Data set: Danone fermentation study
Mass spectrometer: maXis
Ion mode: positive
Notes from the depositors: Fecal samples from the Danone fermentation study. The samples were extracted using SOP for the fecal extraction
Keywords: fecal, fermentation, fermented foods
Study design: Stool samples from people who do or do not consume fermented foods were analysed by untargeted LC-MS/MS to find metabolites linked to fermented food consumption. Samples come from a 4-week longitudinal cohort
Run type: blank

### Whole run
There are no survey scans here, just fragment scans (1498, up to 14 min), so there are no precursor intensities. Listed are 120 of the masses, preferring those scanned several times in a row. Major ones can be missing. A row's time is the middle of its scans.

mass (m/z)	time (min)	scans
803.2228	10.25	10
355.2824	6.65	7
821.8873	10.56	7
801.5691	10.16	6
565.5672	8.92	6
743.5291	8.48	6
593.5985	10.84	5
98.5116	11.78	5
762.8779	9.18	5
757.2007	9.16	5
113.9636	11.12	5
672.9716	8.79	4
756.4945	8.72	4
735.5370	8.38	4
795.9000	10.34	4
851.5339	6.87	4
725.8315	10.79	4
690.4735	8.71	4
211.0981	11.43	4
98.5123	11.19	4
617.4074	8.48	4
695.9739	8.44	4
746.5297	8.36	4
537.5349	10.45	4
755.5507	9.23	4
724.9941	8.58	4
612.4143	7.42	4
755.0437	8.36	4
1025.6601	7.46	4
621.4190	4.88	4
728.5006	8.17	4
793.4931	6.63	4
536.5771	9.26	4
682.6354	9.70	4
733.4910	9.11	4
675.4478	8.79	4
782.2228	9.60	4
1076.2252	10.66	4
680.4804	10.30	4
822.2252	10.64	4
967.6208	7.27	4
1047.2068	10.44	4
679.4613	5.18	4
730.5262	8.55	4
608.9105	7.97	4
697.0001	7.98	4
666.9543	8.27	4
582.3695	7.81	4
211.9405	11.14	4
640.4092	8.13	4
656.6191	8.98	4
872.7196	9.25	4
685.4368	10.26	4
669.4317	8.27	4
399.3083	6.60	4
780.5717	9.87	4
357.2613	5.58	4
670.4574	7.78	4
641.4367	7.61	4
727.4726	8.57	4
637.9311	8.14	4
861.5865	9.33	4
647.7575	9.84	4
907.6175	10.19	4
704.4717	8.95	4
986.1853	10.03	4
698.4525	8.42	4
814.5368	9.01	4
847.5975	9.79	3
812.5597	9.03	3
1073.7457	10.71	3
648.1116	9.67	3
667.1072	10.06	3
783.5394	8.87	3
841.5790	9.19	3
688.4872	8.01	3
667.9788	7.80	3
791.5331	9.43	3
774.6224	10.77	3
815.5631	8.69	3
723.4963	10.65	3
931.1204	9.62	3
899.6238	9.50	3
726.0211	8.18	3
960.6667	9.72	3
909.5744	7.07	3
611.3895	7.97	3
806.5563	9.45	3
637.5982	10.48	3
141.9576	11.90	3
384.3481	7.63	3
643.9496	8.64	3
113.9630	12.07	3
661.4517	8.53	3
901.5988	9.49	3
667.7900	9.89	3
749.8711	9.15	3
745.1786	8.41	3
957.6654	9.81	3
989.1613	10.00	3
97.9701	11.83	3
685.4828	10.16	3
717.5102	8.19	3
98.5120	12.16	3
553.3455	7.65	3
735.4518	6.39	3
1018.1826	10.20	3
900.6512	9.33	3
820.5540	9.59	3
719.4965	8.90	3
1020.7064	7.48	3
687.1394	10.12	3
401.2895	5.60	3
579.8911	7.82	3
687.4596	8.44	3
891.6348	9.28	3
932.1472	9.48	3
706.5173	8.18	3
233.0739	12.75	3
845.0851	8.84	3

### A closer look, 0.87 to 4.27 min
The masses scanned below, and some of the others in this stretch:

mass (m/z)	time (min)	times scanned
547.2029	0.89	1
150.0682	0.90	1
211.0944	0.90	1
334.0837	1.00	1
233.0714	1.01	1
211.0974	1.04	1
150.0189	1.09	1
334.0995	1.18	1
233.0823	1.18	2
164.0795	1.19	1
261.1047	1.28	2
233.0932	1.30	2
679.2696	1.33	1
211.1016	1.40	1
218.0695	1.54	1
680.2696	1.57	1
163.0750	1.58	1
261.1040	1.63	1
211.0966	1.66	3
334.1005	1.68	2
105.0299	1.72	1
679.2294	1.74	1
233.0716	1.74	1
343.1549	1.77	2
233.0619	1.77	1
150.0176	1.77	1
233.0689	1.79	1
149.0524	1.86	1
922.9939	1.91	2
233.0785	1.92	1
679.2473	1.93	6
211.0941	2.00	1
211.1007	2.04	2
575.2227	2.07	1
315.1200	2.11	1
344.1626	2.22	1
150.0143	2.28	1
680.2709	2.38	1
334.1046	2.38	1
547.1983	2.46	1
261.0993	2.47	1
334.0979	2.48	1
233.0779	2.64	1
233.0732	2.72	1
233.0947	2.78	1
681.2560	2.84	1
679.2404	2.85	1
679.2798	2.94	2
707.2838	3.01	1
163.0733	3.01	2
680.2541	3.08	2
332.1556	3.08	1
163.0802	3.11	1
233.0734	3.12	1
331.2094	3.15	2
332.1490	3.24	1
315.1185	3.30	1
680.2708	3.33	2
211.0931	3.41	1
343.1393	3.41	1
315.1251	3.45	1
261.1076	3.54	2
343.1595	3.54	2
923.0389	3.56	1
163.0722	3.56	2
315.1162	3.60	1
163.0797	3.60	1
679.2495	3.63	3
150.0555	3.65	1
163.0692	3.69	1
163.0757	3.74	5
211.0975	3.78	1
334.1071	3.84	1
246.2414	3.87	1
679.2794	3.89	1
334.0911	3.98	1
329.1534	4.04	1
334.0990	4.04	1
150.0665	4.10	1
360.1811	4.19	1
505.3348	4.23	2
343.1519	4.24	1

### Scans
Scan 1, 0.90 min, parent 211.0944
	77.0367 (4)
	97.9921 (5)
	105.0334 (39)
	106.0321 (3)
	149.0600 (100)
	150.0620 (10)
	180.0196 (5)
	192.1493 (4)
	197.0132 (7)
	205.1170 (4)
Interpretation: Ion formula probably C9H16NaO4+. This ion alone may not settle the call.

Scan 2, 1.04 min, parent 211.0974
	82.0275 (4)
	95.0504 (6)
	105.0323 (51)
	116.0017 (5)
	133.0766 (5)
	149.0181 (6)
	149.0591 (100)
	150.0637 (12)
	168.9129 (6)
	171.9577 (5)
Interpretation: [M+H]+ of C11H14O4, probably 2-(2-Hydroxyethoxy)ethyl benzoate, O=C(OCCOCCO)c1ccccc1. This scan alone may not settle the call. (p = 0.77).
Ranked candidates for C11H14O4 [M+H]+: 2-(2-Hydroxyethoxy)ethyl benzoate, O=C(OCCOCCO)c1ccccc1 (0.77) | none of these (0.23)
Assigned peaks: 149.0591 = C9H9O2+ (loss of C2H6O2)

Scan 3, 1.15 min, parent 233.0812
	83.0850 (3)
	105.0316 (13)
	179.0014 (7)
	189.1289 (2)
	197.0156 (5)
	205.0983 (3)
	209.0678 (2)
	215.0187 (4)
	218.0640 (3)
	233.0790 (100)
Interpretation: Ion formula probably C13H13O4+. This scan alone may not settle the call.

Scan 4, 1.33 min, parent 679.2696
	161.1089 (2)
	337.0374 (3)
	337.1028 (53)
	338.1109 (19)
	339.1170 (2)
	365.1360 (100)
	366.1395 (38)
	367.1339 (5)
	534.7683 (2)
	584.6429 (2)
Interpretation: Tentative formulas, best first: C32H43N2O14+ 0.08.

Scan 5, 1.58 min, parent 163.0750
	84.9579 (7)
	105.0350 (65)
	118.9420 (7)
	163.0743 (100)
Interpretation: Ion formula probably C10H11O2+.

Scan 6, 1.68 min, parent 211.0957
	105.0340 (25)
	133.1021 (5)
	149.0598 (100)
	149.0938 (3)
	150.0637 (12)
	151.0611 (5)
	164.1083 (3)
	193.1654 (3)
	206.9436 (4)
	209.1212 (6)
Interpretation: [M+H]+ of C11H14O4, probably 2-(2-Hydroxyethoxy)ethyl benzoate, O=C(OCCOCCO)c1ccccc1. This scan alone may not settle the call. (p = 0.77).
Ranked candidates for C11H14O4 [M+H]+: 2-(2-Hydroxyethoxy)ethyl benzoate, O=C(OCCOCCO)c1ccccc1 (0.77) | none of these (0.23)
Assigned peaks: 149.0598 = C9H9O2+ (loss of C2H6O2) | 105.0340 = C7H5O+ benzoyl

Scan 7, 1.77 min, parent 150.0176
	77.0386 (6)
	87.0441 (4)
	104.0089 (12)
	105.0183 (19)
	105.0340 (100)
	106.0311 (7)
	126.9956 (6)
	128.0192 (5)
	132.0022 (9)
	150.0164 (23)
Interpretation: By mass alone: 105.0183 C3H5O4+.

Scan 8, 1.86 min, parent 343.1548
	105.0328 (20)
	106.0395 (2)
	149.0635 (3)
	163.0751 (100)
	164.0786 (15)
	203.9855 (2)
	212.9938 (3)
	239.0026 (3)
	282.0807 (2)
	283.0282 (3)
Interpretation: Tentatively Di(propylene glycol) dibenzoate, CC(COCC(C)OC(=O)c1ccccc1)OC(=O)c1ccccc1 or a related isomer (C20H22O5, [M+H]+). This scan alone may not settle the call. (p = 0.68).
Ranked candidates for C20H22O5 [M+H]+: Di(propylene glycol) dibenzoate, CC(COCC(C)OC(=O)c1ccccc1)OC(=O)c1ccccc1 (0.39) | 2-(2-benzoyloxypropoxy)propyl benzoate, CC(COC(=O)c1ccccc1)OCC(C)OC(=O)c1ccccc1 (0.08) | 3-(3-benzoyloxypropoxy)propyl benzoate, O=C(OCCCOCCCOC(=O)c1ccccc1)c1ccccc1 (0.07) | none of these (0.46)
Assigned peaks: 163.0751 = C10H11O2+ | 105.0328 = C7H5O+

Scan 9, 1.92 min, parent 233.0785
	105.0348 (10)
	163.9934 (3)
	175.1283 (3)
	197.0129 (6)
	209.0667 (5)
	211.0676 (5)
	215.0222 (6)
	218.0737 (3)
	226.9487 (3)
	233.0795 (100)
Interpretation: Composition C11H14NaO4+; not identified further. This ion alone may not settle the call.

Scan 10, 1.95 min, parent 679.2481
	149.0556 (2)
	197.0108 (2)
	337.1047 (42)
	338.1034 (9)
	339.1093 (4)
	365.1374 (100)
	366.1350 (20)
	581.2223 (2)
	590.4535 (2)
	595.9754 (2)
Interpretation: Ion formula probably C35H35N8O5S+. This scan alone may not settle the call. (p = 0.63).
Ranked candidates for C35H34N8O5S [M+H]+: [C-]#[N+]C(=Cc1cc2c(s1)-c1ccc(N(C)CCOC(=O)NCc3ccc(COc4nc(N)nc5nc[nH]c45)cc3)cc1C2(C)C)C(=O)OC (0.17) | COC(=O)C(C#N)=Cc1cc2c(s1)-c1ccc(N(C)CCOC(=O)NCc3ccc(COc4nc(N)nc5nc[nH]c45)cc3)cc1C2(C)C (0.08) | none of these (0.75)

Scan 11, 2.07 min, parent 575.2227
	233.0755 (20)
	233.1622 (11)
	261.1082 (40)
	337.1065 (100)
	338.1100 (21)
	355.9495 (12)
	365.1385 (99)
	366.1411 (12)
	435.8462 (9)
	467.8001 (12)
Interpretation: Tentative formulas, best first: C28H35N2O11+ 0.11.

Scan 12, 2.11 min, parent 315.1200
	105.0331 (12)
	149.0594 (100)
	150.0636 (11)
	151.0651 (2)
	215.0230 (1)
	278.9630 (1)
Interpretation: Ion formula probably C16H20NaO5+. This ion alone may not settle the call. (p = 0.85).
Assigned peaks: 149.0594 = C9H9O2+ | 105.0331 = C7H5O+

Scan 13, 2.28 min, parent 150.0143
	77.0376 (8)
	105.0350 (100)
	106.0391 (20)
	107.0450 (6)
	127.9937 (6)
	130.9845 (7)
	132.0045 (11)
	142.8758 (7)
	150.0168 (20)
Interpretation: Losses from the precursor: H2O to 132.0045. By mass alone: 77.0376 C6H5+.

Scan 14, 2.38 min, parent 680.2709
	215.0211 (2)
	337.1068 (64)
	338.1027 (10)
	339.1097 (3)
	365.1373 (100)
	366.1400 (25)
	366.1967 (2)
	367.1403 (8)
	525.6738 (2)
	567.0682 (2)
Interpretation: Tentative formulas, best first: C36H42NO12+ 0.33.

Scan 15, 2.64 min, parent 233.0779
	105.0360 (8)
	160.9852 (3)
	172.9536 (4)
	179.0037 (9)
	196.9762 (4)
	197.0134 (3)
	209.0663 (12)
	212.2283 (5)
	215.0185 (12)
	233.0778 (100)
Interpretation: Ion formula probably C11H14NaO4+. This ion alone may not settle the call.

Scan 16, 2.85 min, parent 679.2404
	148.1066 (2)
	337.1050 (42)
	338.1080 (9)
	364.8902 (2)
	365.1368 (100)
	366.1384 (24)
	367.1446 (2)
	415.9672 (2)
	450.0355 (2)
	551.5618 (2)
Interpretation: Ion formula probably C35H35N8O5S+. This scan alone may not settle the call. (p = 0.59).
Ranked candidates for C35H34N8O5S [M+H]+: [C-]#[N+]C(=Cc1cc2c(s1)-c1ccc(N(C)CCOC(=O)NCc3ccc(COc4nc(N)nc5nc[nH]c45)cc3)cc1C2(C)C)C(=O)OC (0.11) | COC(=O)C(C#N)=Cc1cc2c(s1)-c1ccc(N(C)CCOC(=O)NCc3ccc(COc4nc(N)nc5nc[nH]c45)cc3)cc1C2(C)C (0.06) | none of these (0.83)

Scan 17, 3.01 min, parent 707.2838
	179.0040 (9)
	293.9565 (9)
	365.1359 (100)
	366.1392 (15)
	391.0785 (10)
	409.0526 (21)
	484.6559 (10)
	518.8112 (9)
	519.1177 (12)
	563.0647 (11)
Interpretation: Tentatively Di(propylene glycol) dibenzoate, CC(COCC(C)OC(=O)c1ccccc1)OC(=O)c1ccccc1 or a related isomer (C20H22O5, [2M+Na]+). This ion alone may not settle the call. (p = 0.67)

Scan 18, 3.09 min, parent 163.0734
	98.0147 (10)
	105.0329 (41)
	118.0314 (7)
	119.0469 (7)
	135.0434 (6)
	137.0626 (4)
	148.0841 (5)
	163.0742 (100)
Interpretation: No confident match or formula.

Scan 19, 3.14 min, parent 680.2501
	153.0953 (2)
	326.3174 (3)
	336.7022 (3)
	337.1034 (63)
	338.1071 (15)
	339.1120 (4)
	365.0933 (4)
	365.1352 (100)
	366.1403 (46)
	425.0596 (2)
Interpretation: Ion formula probably C35H35N8O5S+. What was isolated is the M+1 isotope of that ion. (p = 0.54)

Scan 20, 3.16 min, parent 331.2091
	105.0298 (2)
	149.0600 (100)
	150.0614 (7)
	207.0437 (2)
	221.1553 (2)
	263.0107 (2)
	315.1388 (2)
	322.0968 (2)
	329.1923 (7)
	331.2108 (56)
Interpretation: Not annotated.

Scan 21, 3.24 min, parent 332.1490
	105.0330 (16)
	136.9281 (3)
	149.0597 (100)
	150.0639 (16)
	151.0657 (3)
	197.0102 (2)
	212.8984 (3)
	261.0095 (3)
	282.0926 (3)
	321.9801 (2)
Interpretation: [M+NH4]+ of C18H18O5, probably Diethylene glycol dibenzoate, O=C(OCCOCCOC(=O)c1ccccc1)c1ccccc1. This scan alone may not settle the call. (p = 0.72).
Ranked candidates for C18H18O5 [M+NH4]+: Diethylene glycol dibenzoate, O=C(OCCOCCOC(=O)c1ccccc1)c1ccccc1 (0.72) | none of these (0.28)
Assigned peaks: 149.0597 = C9H9O2+ | 105.0330 = C7H5O+ benzoyl

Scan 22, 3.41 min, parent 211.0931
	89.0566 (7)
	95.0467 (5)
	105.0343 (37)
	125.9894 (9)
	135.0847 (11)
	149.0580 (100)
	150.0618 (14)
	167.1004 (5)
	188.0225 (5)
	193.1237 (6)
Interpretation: Ion formula probably C9H16NaO4+. This spectrum alone may not be enough to confirm it. (p = 0.55).
Assigned peaks: 149.0580 = C7H10NaO2+ (loss of C2H6O2) | 105.0343 = C7H5O+ | 95.0467 = C4H8NaO+

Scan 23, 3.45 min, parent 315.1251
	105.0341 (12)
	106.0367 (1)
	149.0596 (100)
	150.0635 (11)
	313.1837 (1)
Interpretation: [M+H]+ of C18H18O5; best candidate, uncertain: Diethylene glycol dibenzoate, O=C(OCCOCCOC(=O)c1ccccc1)c1ccccc1. (p = 0.62).
Ranked candidates for C18H18O5 [M+H]+: Diethylene glycol dibenzoate, O=C(OCCOCCOC(=O)c1ccccc1)c1ccccc1 (0.62) | none of these (0.38)
Assigned peaks: 149.0596 = C9H9O2+ | 105.0341 = C7H5O+

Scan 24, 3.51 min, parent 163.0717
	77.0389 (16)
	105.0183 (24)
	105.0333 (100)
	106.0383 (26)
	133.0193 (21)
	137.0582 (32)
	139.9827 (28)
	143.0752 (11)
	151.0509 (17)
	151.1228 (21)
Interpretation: By mass alone: 105.0183 C3H5O4+.

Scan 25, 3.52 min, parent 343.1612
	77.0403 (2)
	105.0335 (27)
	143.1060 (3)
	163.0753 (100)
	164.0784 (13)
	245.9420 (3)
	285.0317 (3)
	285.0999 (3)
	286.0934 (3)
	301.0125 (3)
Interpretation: Ion formula probably C17H24N2NaO4+. This scan alone may not settle the call. (p = 0.75).
Assigned peaks: 163.0753 = C10H11O2+ | 105.0335 = C7H5O+

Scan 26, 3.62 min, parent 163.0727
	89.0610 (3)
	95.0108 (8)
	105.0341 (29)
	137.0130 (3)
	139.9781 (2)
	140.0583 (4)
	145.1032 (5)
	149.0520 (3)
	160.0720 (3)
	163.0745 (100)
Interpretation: Tentative formulas, best first: C8H12NaO2+ 0.11. Losses from the precursor: C5H8 to 95.0108.

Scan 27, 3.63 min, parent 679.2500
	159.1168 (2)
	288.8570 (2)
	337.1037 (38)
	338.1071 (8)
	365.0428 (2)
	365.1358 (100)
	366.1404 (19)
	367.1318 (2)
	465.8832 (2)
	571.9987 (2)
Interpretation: Tentative formulas, best first: C35H39N2O12+ 0.10.

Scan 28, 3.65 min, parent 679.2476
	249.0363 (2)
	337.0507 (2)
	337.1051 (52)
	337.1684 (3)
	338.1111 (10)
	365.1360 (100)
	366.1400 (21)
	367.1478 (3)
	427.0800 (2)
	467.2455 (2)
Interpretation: Ion formula probably C35H35N8O5S+. This scan alone may not settle the call. (p = 0.60).
Ranked candidates for C35H34N8O5S [M+H]+: [C-]#[N+]C(=Cc1cc2c(s1)-c1ccc(N(C)CCOC(=O)NCc3ccc(COc4nc(N)nc5nc[nH]c45)cc3)cc1C2(C)C)C(=O)OC (0.17) | COC(=O)C(C#N)=Cc1cc2c(s1)-c1ccc(N(C)CCOC(=O)NCc3ccc(COc4nc(N)nc5nc[nH]c45)cc3)cc1C2(C)C (0.10) | none of these (0.73)

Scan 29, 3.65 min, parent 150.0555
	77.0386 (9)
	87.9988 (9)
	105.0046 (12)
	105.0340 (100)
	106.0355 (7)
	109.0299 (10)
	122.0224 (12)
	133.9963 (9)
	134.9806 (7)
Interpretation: Composition C8H8NO2+; not identified further. This scan alone may not settle the call. (p = 0.95).
Assigned peaks: 105.0340 = C7H5O+ (loss of CH3NO) | 77.0386 = C6H5+ (loss of C2H3NO2)

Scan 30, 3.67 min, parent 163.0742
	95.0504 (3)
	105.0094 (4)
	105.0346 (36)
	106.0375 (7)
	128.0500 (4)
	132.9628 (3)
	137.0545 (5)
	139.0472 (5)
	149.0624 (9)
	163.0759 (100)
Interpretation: Ion formula probably C10H11O2+. This scan alone may not settle the call.

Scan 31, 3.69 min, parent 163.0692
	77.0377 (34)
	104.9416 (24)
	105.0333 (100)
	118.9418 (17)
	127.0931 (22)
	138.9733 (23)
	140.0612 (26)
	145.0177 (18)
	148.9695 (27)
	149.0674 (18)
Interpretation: Losses from the precursor: HCl to 127.0931.

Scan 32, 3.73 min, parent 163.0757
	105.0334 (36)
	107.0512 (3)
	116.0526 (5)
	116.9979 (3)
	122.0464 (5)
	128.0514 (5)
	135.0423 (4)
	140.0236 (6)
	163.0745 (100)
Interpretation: Likely formula C10H10O2 ([M+H]+, ion C10H11O2+). (p = 0.77).
Ranked candidates for C10H10O2 [M+H]+: 2,3-dihydro-1,6-benzodioxocine, C1=COc2ccccc2OCC1 (0.22) | Benzoylacetone, CC(=O)CC(=O)c1ccccc1 (0.12) | Allyl benzoate, C=CCOC(=O)c1ccccc1 (0.11) | none of these (0.55)
Assigned peaks: 163.0745 = C10H11O2+ precursor | 105.0334 = C7H5O+ (loss of C3H6O)

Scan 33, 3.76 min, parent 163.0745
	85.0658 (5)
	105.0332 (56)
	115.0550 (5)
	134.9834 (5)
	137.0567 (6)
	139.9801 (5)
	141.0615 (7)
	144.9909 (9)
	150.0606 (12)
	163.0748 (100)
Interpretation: Ion formula probably C10H11O2+. This scan alone may not settle the call. (p = 0.90).
Ranked candidates for C10H10O2 [M+H]+: Allyl benzoate, C=CCOC(=O)c1ccccc1 (0.39) | Benzoylacetone, CC(=O)CC(=O)c1ccccc1 (0.14) | none of these (0.47)
Assigned peaks: 163.0748 = C10H11O2+ precursor | 115.0550 = C9H7+ (loss of CH4O2) | 105.0332 = C7H5O+ (loss of C3H6O)

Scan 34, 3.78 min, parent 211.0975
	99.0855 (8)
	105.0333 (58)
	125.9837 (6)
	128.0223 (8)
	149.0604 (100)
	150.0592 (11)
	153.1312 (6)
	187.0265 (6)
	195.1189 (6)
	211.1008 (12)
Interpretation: Likely formula C11H14O4 ([M+H]+, ion C11H15O4+). This scan alone may not settle the call. (p = 0.78).
Ranked candidates for C11H14O4 [M+H]+: 2-(2-Hydroxyethoxy)ethyl benzoate, O=C(OCCOCCO)c1ccccc1 (0.40) | none of these (0.60)
Assigned peaks: 149.0604 = C9H9O2+ (loss of C2H6O2) | 105.0333 = C7H5O+

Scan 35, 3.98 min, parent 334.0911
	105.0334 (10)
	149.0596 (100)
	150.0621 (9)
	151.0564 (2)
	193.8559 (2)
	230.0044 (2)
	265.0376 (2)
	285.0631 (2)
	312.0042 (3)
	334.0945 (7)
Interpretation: Tentative formulas, best first: C16H16NO7+ 0.71. If right, neutral C16H15NO7, [M+H]+. Under C16H16NO7+: fragment formulas: 149.0596 C9H9O2+, 105.0334 C7H5O+.

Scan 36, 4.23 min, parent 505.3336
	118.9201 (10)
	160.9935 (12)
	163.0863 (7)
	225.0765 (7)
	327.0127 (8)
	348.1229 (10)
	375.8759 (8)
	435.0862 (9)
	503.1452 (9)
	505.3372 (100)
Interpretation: Ion formula probably C24H50NaO9+. This ion alone may not settle the call.

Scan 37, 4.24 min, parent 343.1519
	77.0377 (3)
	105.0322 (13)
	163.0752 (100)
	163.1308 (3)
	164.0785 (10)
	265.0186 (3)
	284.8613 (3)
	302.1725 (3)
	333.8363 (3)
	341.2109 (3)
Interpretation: Tentatively Di(propylene glycol) dibenzoate, CC(COCC(C)OC(=O)c1ccccc1)OC(=O)c1ccccc1 or a related isomer (C20H22O5, [M+H]+). This scan alone may not settle the call. (p = 0.61).
Ranked candidates for C20H22O5 [M+H]+: Di(propylene glycol) dibenzoate, CC(COCC(C)OC(=O)c1ccccc1)OC(=O)c1ccccc1 (0.32) | 3-(3-benzoyloxypropoxy)propyl benzoate, O=C(OCCCOCCCOC(=O)c1ccccc1)c1ccccc1 (0.03) | none of these (0.65)
Assigned peaks: 163.0752 = C10H11O2+

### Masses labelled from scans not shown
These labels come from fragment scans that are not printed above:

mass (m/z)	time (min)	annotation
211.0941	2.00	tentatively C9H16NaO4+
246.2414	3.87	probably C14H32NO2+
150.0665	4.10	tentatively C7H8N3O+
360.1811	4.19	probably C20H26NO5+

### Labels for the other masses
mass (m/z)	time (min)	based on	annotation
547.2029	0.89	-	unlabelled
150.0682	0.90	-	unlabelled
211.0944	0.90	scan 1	tentatively C9H16NaO4+
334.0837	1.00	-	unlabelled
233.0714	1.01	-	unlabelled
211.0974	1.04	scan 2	likely 2-(2-Hydroxyethoxy)ethyl benzoate, C11H14O4 [M+H]+, usually a lab contaminant
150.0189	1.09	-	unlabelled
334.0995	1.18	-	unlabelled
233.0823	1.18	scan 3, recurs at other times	tentatively C13H13O4+ (perhaps background, or a peak's tail)
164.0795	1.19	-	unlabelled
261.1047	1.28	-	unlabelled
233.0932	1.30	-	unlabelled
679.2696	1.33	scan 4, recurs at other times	unlabelled (perhaps background, or a peak's tail)
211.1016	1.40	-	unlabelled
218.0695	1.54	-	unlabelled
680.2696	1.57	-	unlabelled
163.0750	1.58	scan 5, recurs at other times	tentatively C10H11O2+ (perhaps background, or a peak's tail)
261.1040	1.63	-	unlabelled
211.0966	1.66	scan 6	likely 2-(2-Hydroxyethoxy)ethyl benzoate, C11H14O4 [M+H]+, usually a lab contaminant
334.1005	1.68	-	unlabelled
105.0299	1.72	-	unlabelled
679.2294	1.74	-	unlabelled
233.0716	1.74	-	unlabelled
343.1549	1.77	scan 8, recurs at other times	tentatively Di(propylene glycol) dibenzoate or an isomer, C20H22O5 [M+H]+, usually a lab contaminant (perhaps background, or a peak's tail)
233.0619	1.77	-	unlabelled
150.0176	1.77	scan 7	unlabelled
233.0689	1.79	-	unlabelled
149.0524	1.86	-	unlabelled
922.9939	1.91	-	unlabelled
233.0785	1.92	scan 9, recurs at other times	probably C11H14NaO4+ (perhaps background, or a peak's tail)
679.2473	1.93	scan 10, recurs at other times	tentatively C35H35N8O5S+ (perhaps background, or a peak's tail)
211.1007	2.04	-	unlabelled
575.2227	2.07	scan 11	unlabelled
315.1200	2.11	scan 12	tentatively C16H20NaO5+
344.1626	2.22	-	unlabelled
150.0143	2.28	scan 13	unlabelled
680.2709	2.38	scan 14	unlabelled
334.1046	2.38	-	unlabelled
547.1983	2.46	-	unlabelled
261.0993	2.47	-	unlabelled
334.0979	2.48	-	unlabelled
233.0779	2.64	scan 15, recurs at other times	tentatively C11H14NaO4+ (perhaps background, or a peak's tail)
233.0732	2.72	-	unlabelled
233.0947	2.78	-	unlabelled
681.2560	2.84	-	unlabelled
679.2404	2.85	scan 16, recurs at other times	tentatively C35H35N8O5S+ (perhaps background, or a peak's tail)
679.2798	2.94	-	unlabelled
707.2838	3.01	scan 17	tentatively Di(propylene glycol) dibenzoate or an isomer, C20H22O5 [2M+Na]+, usually a lab contaminant
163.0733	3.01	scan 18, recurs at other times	unlabelled (perhaps background, or a peak's tail)
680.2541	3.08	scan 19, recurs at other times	perhaps an isotope peak of C35H35N8O5S+ (perhaps background, or a peak's tail)
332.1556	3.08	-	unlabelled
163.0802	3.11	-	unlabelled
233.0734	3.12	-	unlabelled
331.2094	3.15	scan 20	unlabelled
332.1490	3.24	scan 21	likely Diethylene glycol dibenzoate, C18H18O5 [M+NH4]+, usually a lab contaminant
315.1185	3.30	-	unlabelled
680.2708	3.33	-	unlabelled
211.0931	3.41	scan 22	tentatively C9H16NaO4+
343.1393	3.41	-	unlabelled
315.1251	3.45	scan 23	tentatively Diethylene glycol dibenzoate, C18H18O5 [M+H]+, usually a lab contaminant
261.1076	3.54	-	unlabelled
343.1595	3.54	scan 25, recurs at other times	tentatively C17H24N2NaO4+ (perhaps background, or a peak's tail)
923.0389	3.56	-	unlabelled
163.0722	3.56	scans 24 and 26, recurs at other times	unlabelled (perhaps background, or a peak's tail)
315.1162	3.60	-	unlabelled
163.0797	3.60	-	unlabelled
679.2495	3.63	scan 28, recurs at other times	tentatively C35H35N8O5S+ (perhaps background, or a peak's tail)
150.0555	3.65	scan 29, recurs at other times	probably C8H8NO2+ (perhaps background, or a peak's tail)
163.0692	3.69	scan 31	unlabelled
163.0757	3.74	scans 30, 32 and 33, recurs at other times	probably C10H10O2 [M+H]+ (perhaps background, or a peak's tail)
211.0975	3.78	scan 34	probably C11H14O4 [M+H]+
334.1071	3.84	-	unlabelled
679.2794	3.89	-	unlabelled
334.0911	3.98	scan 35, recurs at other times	unlabelled (perhaps background, or a peak's tail)
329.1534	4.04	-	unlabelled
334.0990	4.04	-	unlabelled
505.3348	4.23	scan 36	tentatively C24H50NaO9+
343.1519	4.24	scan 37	tentatively Di(propylene glycol) dibenzoate or an isomer, C20H22O5 [M+H]+, usually a lab contaminant